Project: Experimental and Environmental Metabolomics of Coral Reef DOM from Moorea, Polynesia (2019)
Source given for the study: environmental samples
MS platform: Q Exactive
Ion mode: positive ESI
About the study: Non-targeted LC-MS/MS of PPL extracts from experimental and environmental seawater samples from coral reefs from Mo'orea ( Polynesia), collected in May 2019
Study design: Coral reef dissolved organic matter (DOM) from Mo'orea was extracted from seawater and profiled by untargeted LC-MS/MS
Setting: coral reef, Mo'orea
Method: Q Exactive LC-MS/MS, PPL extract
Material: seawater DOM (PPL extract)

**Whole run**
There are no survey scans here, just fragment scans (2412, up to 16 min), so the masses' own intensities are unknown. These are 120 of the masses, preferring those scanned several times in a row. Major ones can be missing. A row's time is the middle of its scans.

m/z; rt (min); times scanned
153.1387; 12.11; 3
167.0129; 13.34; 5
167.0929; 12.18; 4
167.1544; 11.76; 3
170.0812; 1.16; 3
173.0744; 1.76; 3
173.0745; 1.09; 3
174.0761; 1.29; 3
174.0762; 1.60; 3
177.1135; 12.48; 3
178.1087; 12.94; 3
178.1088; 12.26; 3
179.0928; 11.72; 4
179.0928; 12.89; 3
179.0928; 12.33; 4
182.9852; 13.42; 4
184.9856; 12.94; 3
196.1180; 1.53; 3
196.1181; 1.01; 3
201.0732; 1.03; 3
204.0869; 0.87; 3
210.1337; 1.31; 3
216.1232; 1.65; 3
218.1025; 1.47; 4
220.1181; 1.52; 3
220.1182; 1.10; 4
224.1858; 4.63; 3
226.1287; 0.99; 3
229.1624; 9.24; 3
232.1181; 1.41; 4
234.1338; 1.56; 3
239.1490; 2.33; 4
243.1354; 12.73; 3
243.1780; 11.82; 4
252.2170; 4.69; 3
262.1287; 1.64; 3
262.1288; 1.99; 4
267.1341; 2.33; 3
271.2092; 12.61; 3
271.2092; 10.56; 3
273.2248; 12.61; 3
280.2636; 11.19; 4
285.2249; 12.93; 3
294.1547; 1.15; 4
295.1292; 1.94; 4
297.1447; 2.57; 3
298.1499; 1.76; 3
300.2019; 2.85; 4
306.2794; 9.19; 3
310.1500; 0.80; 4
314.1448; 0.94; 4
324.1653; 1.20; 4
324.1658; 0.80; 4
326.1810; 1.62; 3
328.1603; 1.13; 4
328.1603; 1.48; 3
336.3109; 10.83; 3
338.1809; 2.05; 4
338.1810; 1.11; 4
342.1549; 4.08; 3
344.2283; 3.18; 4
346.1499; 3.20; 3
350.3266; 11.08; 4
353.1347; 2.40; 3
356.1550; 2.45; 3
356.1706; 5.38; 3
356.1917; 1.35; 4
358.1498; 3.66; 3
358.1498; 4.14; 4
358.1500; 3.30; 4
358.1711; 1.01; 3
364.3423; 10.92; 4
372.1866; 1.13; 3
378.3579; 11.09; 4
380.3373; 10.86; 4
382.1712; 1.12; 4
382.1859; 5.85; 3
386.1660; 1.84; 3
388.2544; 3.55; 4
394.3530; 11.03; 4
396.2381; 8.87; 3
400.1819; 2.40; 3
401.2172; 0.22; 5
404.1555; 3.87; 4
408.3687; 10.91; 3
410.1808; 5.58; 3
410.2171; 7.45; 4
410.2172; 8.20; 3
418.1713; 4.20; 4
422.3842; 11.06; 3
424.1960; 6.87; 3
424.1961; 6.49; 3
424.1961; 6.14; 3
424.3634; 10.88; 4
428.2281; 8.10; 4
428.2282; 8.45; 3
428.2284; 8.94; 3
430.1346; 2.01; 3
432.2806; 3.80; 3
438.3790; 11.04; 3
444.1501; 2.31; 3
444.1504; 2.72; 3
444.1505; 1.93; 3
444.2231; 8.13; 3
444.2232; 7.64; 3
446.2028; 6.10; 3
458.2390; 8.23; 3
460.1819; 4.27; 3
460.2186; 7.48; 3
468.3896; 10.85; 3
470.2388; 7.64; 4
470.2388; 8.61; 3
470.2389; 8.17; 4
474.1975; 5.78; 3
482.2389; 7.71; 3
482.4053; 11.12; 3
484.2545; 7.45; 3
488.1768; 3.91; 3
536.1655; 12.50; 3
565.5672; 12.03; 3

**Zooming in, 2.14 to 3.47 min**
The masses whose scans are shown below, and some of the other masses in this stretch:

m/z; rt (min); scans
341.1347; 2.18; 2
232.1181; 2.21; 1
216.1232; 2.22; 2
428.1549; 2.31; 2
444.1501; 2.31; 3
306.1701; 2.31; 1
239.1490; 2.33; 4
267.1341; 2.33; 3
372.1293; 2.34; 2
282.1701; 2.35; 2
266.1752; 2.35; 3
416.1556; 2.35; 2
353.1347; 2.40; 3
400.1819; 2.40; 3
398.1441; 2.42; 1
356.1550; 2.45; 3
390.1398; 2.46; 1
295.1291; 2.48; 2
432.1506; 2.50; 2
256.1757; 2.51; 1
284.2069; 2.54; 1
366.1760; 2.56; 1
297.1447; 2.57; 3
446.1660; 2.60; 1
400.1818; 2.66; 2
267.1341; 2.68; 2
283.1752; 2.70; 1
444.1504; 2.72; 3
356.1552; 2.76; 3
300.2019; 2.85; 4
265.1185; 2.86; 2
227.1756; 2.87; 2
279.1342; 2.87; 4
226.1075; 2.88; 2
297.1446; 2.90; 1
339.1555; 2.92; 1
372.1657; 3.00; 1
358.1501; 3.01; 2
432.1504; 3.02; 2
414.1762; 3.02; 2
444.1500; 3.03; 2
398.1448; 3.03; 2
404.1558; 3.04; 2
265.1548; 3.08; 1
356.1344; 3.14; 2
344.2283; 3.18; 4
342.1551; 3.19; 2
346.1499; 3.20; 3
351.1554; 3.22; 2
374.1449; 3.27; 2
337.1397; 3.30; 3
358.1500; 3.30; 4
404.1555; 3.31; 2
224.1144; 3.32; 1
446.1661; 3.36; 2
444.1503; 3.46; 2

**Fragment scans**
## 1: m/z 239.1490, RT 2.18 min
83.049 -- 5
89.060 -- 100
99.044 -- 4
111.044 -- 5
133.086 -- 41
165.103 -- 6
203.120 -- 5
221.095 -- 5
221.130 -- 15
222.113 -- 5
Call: Ranked ion formulas (unconfirmed): C10H23O6+, score 0.57. If right, neutral C10H22O6, [M+H]+. Assuming C10H23O6+: assigned product ions: 133.086 C6H13O3+, 111.044 C6H7O2+, 99.044 C5H7O2+, 89.060 C4H9O2+, 83.049 C5H7O+.

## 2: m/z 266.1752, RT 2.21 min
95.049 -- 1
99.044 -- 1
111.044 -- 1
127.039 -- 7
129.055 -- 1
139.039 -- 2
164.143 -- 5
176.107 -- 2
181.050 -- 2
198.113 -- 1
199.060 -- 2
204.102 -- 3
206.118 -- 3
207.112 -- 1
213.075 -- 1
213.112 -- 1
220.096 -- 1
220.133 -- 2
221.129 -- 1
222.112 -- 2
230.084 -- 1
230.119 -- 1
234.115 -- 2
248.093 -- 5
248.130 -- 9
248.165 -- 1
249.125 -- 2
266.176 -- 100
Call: Ion formula probably C15H24NO3+.
Fragment ions:
266.176: precursor
248.165: C15H22NO2+ (loss of H2O)
222.112: C12H16NO3+ (loss of C3H8)
220.133: C13H18NO2+ (loss of C2H6O)
206.118: C12H16NO2+ (loss of C3H8O)
204.102: C12H14NO2+
198.113: C10H16NO3+ (loss of C5H8)
176.107: C11H14NO+ (loss of C4H10O2)
164.143: C11H18N+
139.039: C7H7O3+
129.055: C6H9O3+
127.039: C6H7O3+
111.044: C6H7O2+
99.044: C5H7O2+
95.049: C6H7O+

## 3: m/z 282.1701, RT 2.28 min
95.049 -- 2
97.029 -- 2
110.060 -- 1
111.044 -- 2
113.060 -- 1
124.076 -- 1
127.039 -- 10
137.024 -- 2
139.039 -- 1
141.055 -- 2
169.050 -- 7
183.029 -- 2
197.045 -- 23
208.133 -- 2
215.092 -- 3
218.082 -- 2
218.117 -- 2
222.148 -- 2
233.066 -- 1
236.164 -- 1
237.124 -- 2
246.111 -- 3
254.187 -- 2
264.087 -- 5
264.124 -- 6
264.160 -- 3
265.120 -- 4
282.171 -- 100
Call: C15H24NO4+; most likely C15H23NO4 as [M+H]+. No structure assigned.

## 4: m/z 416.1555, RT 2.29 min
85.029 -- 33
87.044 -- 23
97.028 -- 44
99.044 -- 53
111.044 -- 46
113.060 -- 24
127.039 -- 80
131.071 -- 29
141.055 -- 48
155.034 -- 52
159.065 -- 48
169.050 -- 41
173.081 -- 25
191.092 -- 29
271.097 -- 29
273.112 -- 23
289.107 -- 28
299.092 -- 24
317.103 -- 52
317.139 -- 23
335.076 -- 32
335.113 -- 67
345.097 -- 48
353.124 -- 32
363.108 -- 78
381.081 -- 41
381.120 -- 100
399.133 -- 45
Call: C18H26NO10+; most likely C18H22O10 as [M+NH4]+. No structure assigned.
Fragment ions:
363.108: C18H19O8+ (loss of 2 H2O + NH3)
353.124: C17H21O8+ (loss of CH5NO2)
345.097: C18H17O7+
335.113: C17H19O7+
335.076: C16H15O8+
317.103: C17H17O6+
299.092: C17H15O5+
289.107: C16H17O5+
273.112: C16H17O4+
271.097: C16H15O4+
191.092: C8H15O5+
173.081: C8H13O4+
169.050: C8H9O4+
159.065: C7H11O4+
155.034: C7H7O4+
141.055: C7H9O3+
131.071: C6H11O3+
127.039: C6H7O3+
113.060: C6H9O2+
111.044: C6H7O2+
99.044: C5H7O2+
97.028: C5H5O2+
87.044: C4H7O2+
85.029: C4H5O2+

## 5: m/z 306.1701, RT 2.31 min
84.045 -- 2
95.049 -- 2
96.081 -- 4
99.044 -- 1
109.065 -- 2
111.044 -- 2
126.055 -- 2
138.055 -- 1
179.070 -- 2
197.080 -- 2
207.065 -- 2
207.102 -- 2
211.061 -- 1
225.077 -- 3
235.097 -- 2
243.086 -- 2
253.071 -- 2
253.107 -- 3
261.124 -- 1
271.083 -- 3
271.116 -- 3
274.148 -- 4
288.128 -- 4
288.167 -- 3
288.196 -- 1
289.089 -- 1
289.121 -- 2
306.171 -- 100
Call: C17H24NO4+; most likely C17H23NO4 as [M+H]+. No structure assigned.
Fragment ions:
306.171: precursor
235.097: C13H15O4+ (loss of C4H9N)
207.102: C12H15O3+ (loss of C5H9NO)
207.065: C11H11O4+ (loss of C6H13N)
197.080: C10H13O4+
179.070: C10H11O3+
138.055: C7H8NO2+
126.055: C6H8NO2+
111.044: C6H7O2+
109.065: C7H9O+
99.044: C5H7O2+
96.081: C6H10N+
95.049: C6H7O+
84.045: C4H6NO+
Chance of each structure for C17H23NO4 [M+H]+:
COC1CC=C2CCN3CCCC4(O)COC(=O)C=C4C23C1 0.18
not listed 0.82

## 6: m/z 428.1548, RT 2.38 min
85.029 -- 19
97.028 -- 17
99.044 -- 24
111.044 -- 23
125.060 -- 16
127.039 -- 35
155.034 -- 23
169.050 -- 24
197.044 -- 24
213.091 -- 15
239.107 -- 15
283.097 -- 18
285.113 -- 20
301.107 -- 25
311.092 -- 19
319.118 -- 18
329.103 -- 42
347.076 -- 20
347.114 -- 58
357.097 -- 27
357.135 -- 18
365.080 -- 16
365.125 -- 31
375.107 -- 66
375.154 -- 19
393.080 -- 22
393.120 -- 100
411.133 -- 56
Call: C19H26NO10+; most likely C19H22O10 as [M+NH4]+. No structure assigned. This scan alone may not settle the call.
Fragment ions:
375.107: C19H19O8+ (loss of 2 H2O + NH3)
357.097: C19H17O7+
347.114: C18H19O7+
347.076: C17H15O8+
329.103: C18H17O6+
319.118: C17H19O6+
311.092: C18H15O5+
301.107: C17H17O5+
285.113: C17H17O4+
283.097: C17H15O4+
239.107: C16H15O2+
213.091: C14H13O2+
197.044: C9H9O5+
169.050: C8H9O4+
155.034: C7H7O4+
127.039: C6H7O3+
125.060: C7H9O2+
111.044: C6H7O2+
99.044: C5H7O2+
97.028: C5H5O2+
85.029: C4H5O2+

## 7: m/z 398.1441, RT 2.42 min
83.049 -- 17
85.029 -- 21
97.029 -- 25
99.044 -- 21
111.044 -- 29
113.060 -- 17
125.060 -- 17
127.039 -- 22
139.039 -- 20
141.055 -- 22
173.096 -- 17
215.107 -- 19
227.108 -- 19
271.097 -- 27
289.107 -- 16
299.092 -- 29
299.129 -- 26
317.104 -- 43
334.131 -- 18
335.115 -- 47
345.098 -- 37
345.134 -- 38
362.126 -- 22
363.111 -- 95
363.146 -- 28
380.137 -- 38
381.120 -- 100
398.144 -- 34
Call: The ion is C18H24NO9+.

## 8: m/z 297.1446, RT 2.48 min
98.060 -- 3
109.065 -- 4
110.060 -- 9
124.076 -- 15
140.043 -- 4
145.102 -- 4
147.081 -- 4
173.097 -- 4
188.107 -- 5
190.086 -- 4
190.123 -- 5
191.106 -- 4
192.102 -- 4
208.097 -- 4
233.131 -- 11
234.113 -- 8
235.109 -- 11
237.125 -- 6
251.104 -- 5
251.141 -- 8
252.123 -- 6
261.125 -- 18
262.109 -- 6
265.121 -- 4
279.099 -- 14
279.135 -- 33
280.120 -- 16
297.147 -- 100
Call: Mass differences fit H2O to 279.135, H2O + NH3 to 262.109, CH3NO to 252.123, C2H4O2 to 237.125. Low-mass fragments fit 145.102 C11H13+, 124.076 C7H10NO+, 110.060 C6H8NO+, 109.065 C7H9O+, 98.060 C5H8NO+.

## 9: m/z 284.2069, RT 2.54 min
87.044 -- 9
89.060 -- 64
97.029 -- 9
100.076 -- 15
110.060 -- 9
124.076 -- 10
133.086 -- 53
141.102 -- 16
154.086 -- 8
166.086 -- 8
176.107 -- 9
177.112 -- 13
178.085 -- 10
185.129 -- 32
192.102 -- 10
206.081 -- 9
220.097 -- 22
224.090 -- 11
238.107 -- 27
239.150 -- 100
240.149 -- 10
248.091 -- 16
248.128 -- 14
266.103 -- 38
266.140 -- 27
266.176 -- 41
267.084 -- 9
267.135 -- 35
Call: C12H30NO6+; most likely C12H26O6 as [M+NH4]+. No structure assigned.

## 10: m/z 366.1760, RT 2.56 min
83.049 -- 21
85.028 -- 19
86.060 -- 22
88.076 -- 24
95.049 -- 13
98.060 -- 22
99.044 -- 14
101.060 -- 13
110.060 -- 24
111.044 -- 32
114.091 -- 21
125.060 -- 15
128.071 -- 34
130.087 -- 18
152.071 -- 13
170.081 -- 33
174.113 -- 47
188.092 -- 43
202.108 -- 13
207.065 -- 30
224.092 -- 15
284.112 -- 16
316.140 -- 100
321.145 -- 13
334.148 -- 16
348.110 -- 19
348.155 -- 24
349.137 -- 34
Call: C15H28NO9+; most likely C15H27NO9 as [M+H]+. No structure assigned.
Fragment ions:
316.140: C14H22NO7+
284.112: C13H18NO6+
202.108: C9H16NO4+
188.092: C8H14NO4+
174.113: C8H16NO3+
170.081: C8H12NO3+
152.071: C8H10NO2+
130.087: C6H12NO2+
128.071: C6H10NO2+
125.060: C7H9O2+
114.091: C6H12NO+
111.044: C6H7O2+
110.060: C6H8NO+
101.060: C5H9O2+
99.044: C5H7O2+
98.060: C5H8NO+
95.049: C6H7O+
88.076: C4H10NO+
86.060: C4H8NO+
85.028: C4H5O2+
83.049: C5H7O+

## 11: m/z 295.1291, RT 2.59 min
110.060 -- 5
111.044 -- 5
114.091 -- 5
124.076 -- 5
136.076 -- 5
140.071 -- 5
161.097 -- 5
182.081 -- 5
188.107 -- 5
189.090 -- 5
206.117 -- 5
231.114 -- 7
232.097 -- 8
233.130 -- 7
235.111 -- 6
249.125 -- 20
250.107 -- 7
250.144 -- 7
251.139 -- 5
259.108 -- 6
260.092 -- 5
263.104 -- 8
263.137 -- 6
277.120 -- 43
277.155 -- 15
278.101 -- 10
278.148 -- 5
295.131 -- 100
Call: Mass differences fit H2O to 277.120, CH4O to 263.104, CH3NO to 250.107, CH2O2 + H2O to 231.114. Low-mass fragments fit 140.071 C7H10NO2+, 136.076 C8H10NO+, 124.076 C7H10NO+, 114.091 C6H12NO+, 111.044 C6H7O2+, 110.060 C6H8NO+.

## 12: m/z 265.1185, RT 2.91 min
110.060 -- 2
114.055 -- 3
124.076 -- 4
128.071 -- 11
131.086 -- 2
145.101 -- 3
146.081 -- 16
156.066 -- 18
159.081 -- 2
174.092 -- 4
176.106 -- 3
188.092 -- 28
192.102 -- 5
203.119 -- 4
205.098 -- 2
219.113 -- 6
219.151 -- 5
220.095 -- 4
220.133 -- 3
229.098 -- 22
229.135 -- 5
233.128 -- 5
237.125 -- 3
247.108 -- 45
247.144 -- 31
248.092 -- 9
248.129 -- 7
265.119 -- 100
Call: The ion is C13H17N2O4+.
Fragment ions:
265.119: precursor
248.092: C13H14NO4+ (loss of NH3)
247.108: C13H15N2O3+ (loss of H2O)
237.125: C12H17N2O3+ (loss of CO)
229.098: C13H13N2O2+ (loss of 2 H2O)
219.113: C12H15N2O2+ (loss of CH2O2)
205.098: C11H13N2O2+ (loss of C2H4O2)
203.119: C12H15N2O+ (loss of CH2O3)
192.102: C11H14NO2+ (loss of C2H3NO2)
188.092: C8H14NO4+ (loss of C5H3N)
176.106: C11H14NO+ (loss of C2H3NO3)
174.092: C11H12NO+ (loss of C2H5NO3)
159.081: C11H11O+
156.066: C7H10NO3+
146.081: C6H12NO3+
145.101: C11H13+
131.086: C10H11+
128.071: C6H10NO2+
124.076: C7H10NO+
114.055: C5H8NO2+
110.060: C6H8NO+

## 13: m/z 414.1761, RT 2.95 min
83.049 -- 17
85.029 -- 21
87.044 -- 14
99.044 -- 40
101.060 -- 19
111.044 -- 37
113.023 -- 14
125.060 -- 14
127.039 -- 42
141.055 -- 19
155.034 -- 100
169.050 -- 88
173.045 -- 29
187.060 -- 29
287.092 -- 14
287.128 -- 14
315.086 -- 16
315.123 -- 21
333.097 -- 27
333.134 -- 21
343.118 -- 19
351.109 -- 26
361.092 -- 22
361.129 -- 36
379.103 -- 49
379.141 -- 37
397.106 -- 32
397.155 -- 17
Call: C19H28NO9+; most likely C19H24O9 as [M+NH4]+. No structure assigned.
Fragment ions:
361.129: C19H21O7+ (loss of 2 H2O + NH3)
351.109: C17H19O8+
343.118: C19H19O6+
333.134: C18H21O6+
333.097: C17H17O7+
315.123: C18H19O5+
315.086: C17H15O6+
287.128: C17H19O4+
287.092: C16H15O5+
187.060: C8H11O5+
173.045: C7H9O5+
169.050: C8H9O4+
155.034: C7H7O4+
141.055: C7H9O3+
127.039: C6H7O3+
125.060: C7H9O2+
113.023: C5H5O3+
111.044: C6H7O2+
101.060: C5H9O2+
99.044: C5H7O2+
87.044: C4H7O2+
85.029: C4H5O2+
83.049: C5H7O+

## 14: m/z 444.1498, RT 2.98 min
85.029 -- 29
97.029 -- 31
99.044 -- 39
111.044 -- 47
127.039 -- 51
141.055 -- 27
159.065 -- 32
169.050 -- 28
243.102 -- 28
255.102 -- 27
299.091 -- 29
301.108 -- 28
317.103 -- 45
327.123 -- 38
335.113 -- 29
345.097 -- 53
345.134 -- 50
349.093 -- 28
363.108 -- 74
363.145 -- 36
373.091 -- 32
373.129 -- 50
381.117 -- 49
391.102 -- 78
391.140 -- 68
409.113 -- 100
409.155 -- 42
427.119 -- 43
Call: C19H26NO11+; most likely C19H22O11 as [M+NH4]+. No structure assigned.
Fragment ions:
409.113: C19H21O10+ (loss of H2O + NH3)
391.102: C19H19O9+ (loss of 2 H2O + NH3)
373.091: C19H17O8+
363.108: C18H19O8+
349.093: C17H17O8+
345.097: C18H17O7+
335.113: C17H19O7+
317.103: C17H17O6+
301.108: C17H17O5+
299.091: C17H15O5+
255.102: C16H15O3+
243.102: C15H15O3+
169.050: C8H9O4+
159.065: C7H11O4+
141.055: C7H9O3+
127.039: C6H7O3+
111.044: C6H7O2+
99.044: C5H7O2+
97.029: C5H5O2+
85.029: C4H5O2+

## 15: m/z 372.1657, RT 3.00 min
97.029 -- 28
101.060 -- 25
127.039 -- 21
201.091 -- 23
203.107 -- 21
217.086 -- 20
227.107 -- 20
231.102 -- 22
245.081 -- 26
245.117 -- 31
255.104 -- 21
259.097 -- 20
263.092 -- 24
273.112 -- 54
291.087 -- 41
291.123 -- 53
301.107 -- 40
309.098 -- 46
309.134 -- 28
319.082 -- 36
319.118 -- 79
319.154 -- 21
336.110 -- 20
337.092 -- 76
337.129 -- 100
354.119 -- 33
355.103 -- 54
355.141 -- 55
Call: C17H26NO8+; most likely C17H22O8 as [M+NH4]+. No structure assigned.
Fragment ions:
337.129: C17H21O7+ (loss of H2O + NH3)
319.118: C17H19O6+ (loss of 2 H2O + NH3)
309.134: C16H21O6+ (loss of CH5NO2)
309.098: C15H17O7+
301.107: C17H17O5+
291.123: C16H19O5+
291.087: C15H15O6+
273.112: C16H17O4+
263.092: C14H15O5+
259.097: C15H15O4+
245.117: C15H17O3+
245.081: C14H13O4+
231.102: C14H15O3+
227.107: C15H15O2+
203.107: C13H15O2+
201.091: C13H13O2+
127.039: C6H7O3+
101.060: C5H9O2+
97.029: C5H5O2+

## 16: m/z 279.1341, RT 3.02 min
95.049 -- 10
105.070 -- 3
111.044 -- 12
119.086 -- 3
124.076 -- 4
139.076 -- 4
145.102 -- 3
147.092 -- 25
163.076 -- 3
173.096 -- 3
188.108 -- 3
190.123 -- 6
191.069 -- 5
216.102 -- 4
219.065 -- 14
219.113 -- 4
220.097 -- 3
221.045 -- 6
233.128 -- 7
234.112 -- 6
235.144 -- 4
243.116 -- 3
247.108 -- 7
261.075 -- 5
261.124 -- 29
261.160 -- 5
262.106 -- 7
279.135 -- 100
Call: The ion is C14H19N2O4+.
Fragment ions:
279.135: precursor
261.124: C14H17N2O3+ (loss of H2O)
247.108: C13H15N2O3+ (loss of CH4O)
235.144: C13H19N2O2+ (loss of CO2)
234.112: C13H16NO3+ (loss of CH3NO)
233.128: C13H17N2O2+ (loss of CH2O2)
220.097: C12H14NO3+ (loss of C2H5NO)
219.113: C12H15N2O2+ (loss of C2H4O2)
219.065: C12H11O4+ (loss of C2H8N2)
216.102: C13H14NO2+ (loss of CH5NO2)
190.123: C12H16NO+ (loss of C2H3NO3)
188.108: C12H14NO+ (loss of C2H5NO3)
173.096: C12H13O+
163.076: C10H11O2+
147.092: C9H11N2+
145.102: C11H13+
139.076: C8H11O2+
124.076: C7H10NO+
119.086: C9H11+
111.044: C6H7O2+
105.070: C8H9+
95.049: C6H7O+

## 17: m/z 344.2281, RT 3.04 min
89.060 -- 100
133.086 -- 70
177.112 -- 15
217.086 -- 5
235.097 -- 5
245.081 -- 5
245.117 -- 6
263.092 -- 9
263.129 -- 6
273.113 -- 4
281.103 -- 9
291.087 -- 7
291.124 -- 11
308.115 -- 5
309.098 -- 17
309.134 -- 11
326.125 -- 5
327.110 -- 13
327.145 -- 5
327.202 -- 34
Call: [M+NH4]+ of C14H30O8: heptaethylene glycol, OCCOCCOCCOCCOCCOCCOCCO, or an isomer much like it.
Fragment ions:
327.202: C14H31O8+ (loss of NH3)
177.112: C8H17O4+
133.086: C6H13O3+
89.060: C4H9O2+
Chance of each structure for C14H30O8 [M+NH4]+:
heptaethylene glycol, OCCOCCOCCOCCOCCOCCOCCO 0.15
not listed 0.85

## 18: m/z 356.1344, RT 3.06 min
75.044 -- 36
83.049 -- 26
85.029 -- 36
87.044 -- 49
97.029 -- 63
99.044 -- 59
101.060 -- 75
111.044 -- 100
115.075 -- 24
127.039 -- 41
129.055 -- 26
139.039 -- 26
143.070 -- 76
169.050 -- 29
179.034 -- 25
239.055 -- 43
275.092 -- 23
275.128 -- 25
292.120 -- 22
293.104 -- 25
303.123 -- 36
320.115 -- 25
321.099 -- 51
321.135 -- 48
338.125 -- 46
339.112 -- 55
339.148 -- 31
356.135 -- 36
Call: Ion formula probably C16H22NO8+.
Fragment ions:
356.135: precursor
338.125: C16H20NO7+ (loss of H2O)
275.092: C15H15O5+
239.055: C11H11O6+
179.034: C9H7O4+
169.050: C8H9O4+
143.070: C7H11O3+
139.039: C7H7O3+
129.055: C6H9O3+
127.039: C6H7O3+
115.075: C6H11O2+
111.044: C6H7O2+
101.060: C5H9O2+
99.044: C5H7O2+
97.029: C5H5O2+
87.044: C4H7O2+
85.029: C4H5O2+
83.049: C5H7O+
75.044: C3H7O2+

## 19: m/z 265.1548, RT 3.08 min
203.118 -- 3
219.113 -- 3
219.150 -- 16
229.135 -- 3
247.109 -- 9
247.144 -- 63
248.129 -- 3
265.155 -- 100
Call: The ion is C14H21N2O3+.
Fragment ions:
265.155: precursor
248.129: C14H18NO3+ (loss of NH3)
247.144: C14H19N2O2+ (loss of H2O)
219.150: C13H19N2O+ (loss of CH2O2)
219.113: C12H15N2O2+ (loss of C2H6O)
203.118: C12H15N2O+ (loss of C2H6O2)

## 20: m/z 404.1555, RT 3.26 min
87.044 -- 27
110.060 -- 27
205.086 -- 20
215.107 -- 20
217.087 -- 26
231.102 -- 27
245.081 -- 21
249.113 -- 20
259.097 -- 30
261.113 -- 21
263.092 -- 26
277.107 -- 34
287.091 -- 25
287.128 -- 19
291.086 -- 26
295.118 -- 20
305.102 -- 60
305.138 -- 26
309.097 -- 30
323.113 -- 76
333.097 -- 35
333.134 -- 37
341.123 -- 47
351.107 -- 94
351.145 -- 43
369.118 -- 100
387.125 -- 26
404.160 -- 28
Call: The ion is C17H26NO10+.
Fragment ions:
369.118: C17H21O9+ (loss of H2O + NH3)
351.107: C17H19O8+ (loss of 2 H2O + NH3)
341.123: C16H21O8+ (loss of CH5NO2)
333.097: C17H17O7+
323.113: C16H19O7+
309.097: C15H17O7+
305.102: C16H17O6+
295.118: C15H19O6+
291.086: C15H15O6+
287.091: C16H15O5+
277.107: C15H17O5+
263.092: C14H15O5+
261.113: C15H17O4+
259.097: C15H15O4+
249.113: C14H17O4+
245.081: C14H13O4+
231.102: C14H15O3+
217.087: C13H13O3+
215.107: C14H15O2+
205.086: C12H13O3+
87.044: C4H7O2+

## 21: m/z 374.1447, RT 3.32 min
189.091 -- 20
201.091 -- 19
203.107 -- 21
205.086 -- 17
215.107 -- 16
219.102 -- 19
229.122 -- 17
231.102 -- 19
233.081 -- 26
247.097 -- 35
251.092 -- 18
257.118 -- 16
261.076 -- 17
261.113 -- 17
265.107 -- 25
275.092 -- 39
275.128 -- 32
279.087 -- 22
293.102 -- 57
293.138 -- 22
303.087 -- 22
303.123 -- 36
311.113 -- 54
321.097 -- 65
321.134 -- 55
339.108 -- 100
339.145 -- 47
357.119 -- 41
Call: C16H24NO9+; most likely C16H20O9 as [M+NH4]+. No structure assigned.
Fragment ions:
357.119: C16H21O9+ (loss of NH3)
339.108: C16H19O8+ (loss of H2O + NH3)
321.097: C16H17O7+ (loss of 2 H2O + NH3)
311.113: C15H19O7+ (loss of CH5NO2)
303.087: C16H15O6+
293.102: C15H17O6+
279.087: C14H15O6+
275.092: C15H15O5+
265.107: C14H17O5+
261.113: C15H17O4+
261.076: C14H13O5+
251.092: C13H15O5+
247.097: C14H15O4+
233.081: C13H13O4+
231.102: C14H15O3+
229.122: C15H17O2+
219.102: C13H15O3+
215.107: C14H15O2+
205.086: C12H13O3+
203.107: C13H15O2+
201.091: C13H13O2+
189.091: C12H13O2+

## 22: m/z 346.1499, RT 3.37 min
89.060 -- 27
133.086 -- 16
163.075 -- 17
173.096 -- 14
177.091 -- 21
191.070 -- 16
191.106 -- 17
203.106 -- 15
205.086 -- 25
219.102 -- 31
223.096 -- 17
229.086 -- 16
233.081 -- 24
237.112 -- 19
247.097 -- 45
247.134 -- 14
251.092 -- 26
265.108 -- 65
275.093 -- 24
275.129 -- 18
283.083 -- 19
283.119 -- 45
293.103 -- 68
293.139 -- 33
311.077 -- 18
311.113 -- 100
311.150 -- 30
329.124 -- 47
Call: C15H24NO8+; most likely C15H20O8 as [M+NH4]+. No structure assigned.
Fragment ions:
329.124: C15H21O8+ (loss of NH3)
311.113: C15H19O7+ (loss of H2O + NH3)
293.103: C15H17O6+ (loss of 2 H2O + NH3)
283.119: C14H19O6+ (loss of CH5NO2)
265.108: C14H17O5+
251.092: C13H15O5+
247.097: C14H15O4+
237.112: C13H17O4+
233.081: C13H13O4+
229.086: C14H13O3+
223.096: C12H15O4+
219.102: C13H15O3+
205.086: C12H13O3+
203.106: C13H15O2+
191.106: C12H15O2+
177.091: C11H13O2+
173.096: C12H13O+
163.075: C10H11O2+
133.086: C6H13O3+
89.060: C4H9O2+

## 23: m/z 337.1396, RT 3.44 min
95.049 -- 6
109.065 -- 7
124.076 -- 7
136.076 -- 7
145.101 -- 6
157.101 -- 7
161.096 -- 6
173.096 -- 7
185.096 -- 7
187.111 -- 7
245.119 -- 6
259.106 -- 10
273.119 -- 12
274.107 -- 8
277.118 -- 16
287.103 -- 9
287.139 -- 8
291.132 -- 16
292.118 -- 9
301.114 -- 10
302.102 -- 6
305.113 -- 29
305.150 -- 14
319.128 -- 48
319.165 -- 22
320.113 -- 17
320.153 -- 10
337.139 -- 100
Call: The ion is C16H21N2O6+.
Fragment ions:
337.139: precursor
320.113: C16H18NO6+ (loss of NH3)
319.128: C16H19N2O5+ (loss of H2O)
305.113: C15H17N2O5+ (loss of CH4O)
302.102: C16H16NO5+ (loss of H2O + NH3)
292.118: C15H18NO5+ (loss of CH3NO)
287.103: C15H15N2O4+
277.118: C14H17N2O4+ (loss of C2H4O2)
274.107: C15H16NO4+ (loss of CH5NO2)
259.106: C11H17NO6+•
187.111: C13H15O+
185.096: C13H13O+
173.096: C12H13O+
161.096: C11H13O+
157.101: C12H13+
145.101: C11H13+
136.076: C8H10NO+
124.076: C7H10NO+
109.065: C7H9O+
95.049: C6H7O+

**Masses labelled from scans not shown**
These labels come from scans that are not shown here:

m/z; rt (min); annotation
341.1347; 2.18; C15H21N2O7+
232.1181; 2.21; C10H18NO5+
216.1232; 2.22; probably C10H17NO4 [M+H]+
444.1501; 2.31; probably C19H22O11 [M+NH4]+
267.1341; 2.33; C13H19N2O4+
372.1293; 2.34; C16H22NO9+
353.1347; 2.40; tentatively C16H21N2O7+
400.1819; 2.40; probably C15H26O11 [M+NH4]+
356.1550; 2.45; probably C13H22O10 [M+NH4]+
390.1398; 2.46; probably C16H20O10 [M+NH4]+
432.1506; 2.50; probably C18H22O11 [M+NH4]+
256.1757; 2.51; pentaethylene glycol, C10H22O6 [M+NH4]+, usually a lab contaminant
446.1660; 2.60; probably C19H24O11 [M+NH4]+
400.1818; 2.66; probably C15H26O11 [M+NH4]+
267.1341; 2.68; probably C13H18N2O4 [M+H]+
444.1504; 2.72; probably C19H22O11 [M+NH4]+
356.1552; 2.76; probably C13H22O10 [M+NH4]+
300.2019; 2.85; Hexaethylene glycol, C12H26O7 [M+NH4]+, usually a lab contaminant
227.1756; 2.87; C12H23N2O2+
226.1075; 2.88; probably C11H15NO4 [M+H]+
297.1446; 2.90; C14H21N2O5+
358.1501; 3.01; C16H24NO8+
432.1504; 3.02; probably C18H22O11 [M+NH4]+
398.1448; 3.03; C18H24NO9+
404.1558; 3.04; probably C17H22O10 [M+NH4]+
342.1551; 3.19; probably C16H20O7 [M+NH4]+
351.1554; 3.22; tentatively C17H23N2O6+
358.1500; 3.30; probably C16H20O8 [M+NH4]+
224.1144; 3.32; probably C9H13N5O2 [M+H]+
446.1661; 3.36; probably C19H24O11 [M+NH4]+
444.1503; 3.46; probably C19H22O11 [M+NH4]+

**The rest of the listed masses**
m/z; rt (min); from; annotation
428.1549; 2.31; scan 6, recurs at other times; probably C19H22O10 [M+NH4]+ (perhaps background, or a peak's tail)
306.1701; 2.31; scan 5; probably C17H23NO4 [M+H]+
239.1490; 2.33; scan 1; unlabelled
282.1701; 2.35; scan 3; probably C15H23NO4 [M+H]+
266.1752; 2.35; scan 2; tentatively C15H24NO3+
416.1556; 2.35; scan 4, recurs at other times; probably C18H22O10 [M+NH4]+ (perhaps background, or a peak's tail)
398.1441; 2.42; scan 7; probably C18H24NO9+
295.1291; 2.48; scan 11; unlabelled
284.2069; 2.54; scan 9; probably C12H26O6 [M+NH4]+
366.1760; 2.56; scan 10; probably C15H27NO9 [M+H]+
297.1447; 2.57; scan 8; unlabelled
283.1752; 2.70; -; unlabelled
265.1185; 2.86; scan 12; C13H17N2O4+
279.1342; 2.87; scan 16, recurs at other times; C14H19N2O4+ (perhaps background, or a peak's tail)
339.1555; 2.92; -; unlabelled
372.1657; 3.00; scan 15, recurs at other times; probably C17H22O8 [M+NH4]+ (perhaps background, or a peak's tail)
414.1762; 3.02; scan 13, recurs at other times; probably C19H24O9 [M+NH4]+ (perhaps background, or a peak's tail)
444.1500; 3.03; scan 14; probably C19H22O11 [M+NH4]+
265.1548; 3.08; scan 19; C14H21N2O3+
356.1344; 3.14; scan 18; tentatively C16H22NO8+
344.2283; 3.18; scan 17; heptaethylene glycol or an isomer, C14H30O8 [M+NH4]+, usually a lab contaminant
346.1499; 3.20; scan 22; probably C15H20O8 [M+NH4]+
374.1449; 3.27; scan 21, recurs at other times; probably C16H20O9 [M+NH4]+ (perhaps background, or a peak's tail)
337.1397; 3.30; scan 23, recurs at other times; C16H21N2O6+ (perhaps background, or a peak's tail)
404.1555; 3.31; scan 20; C17H26NO10+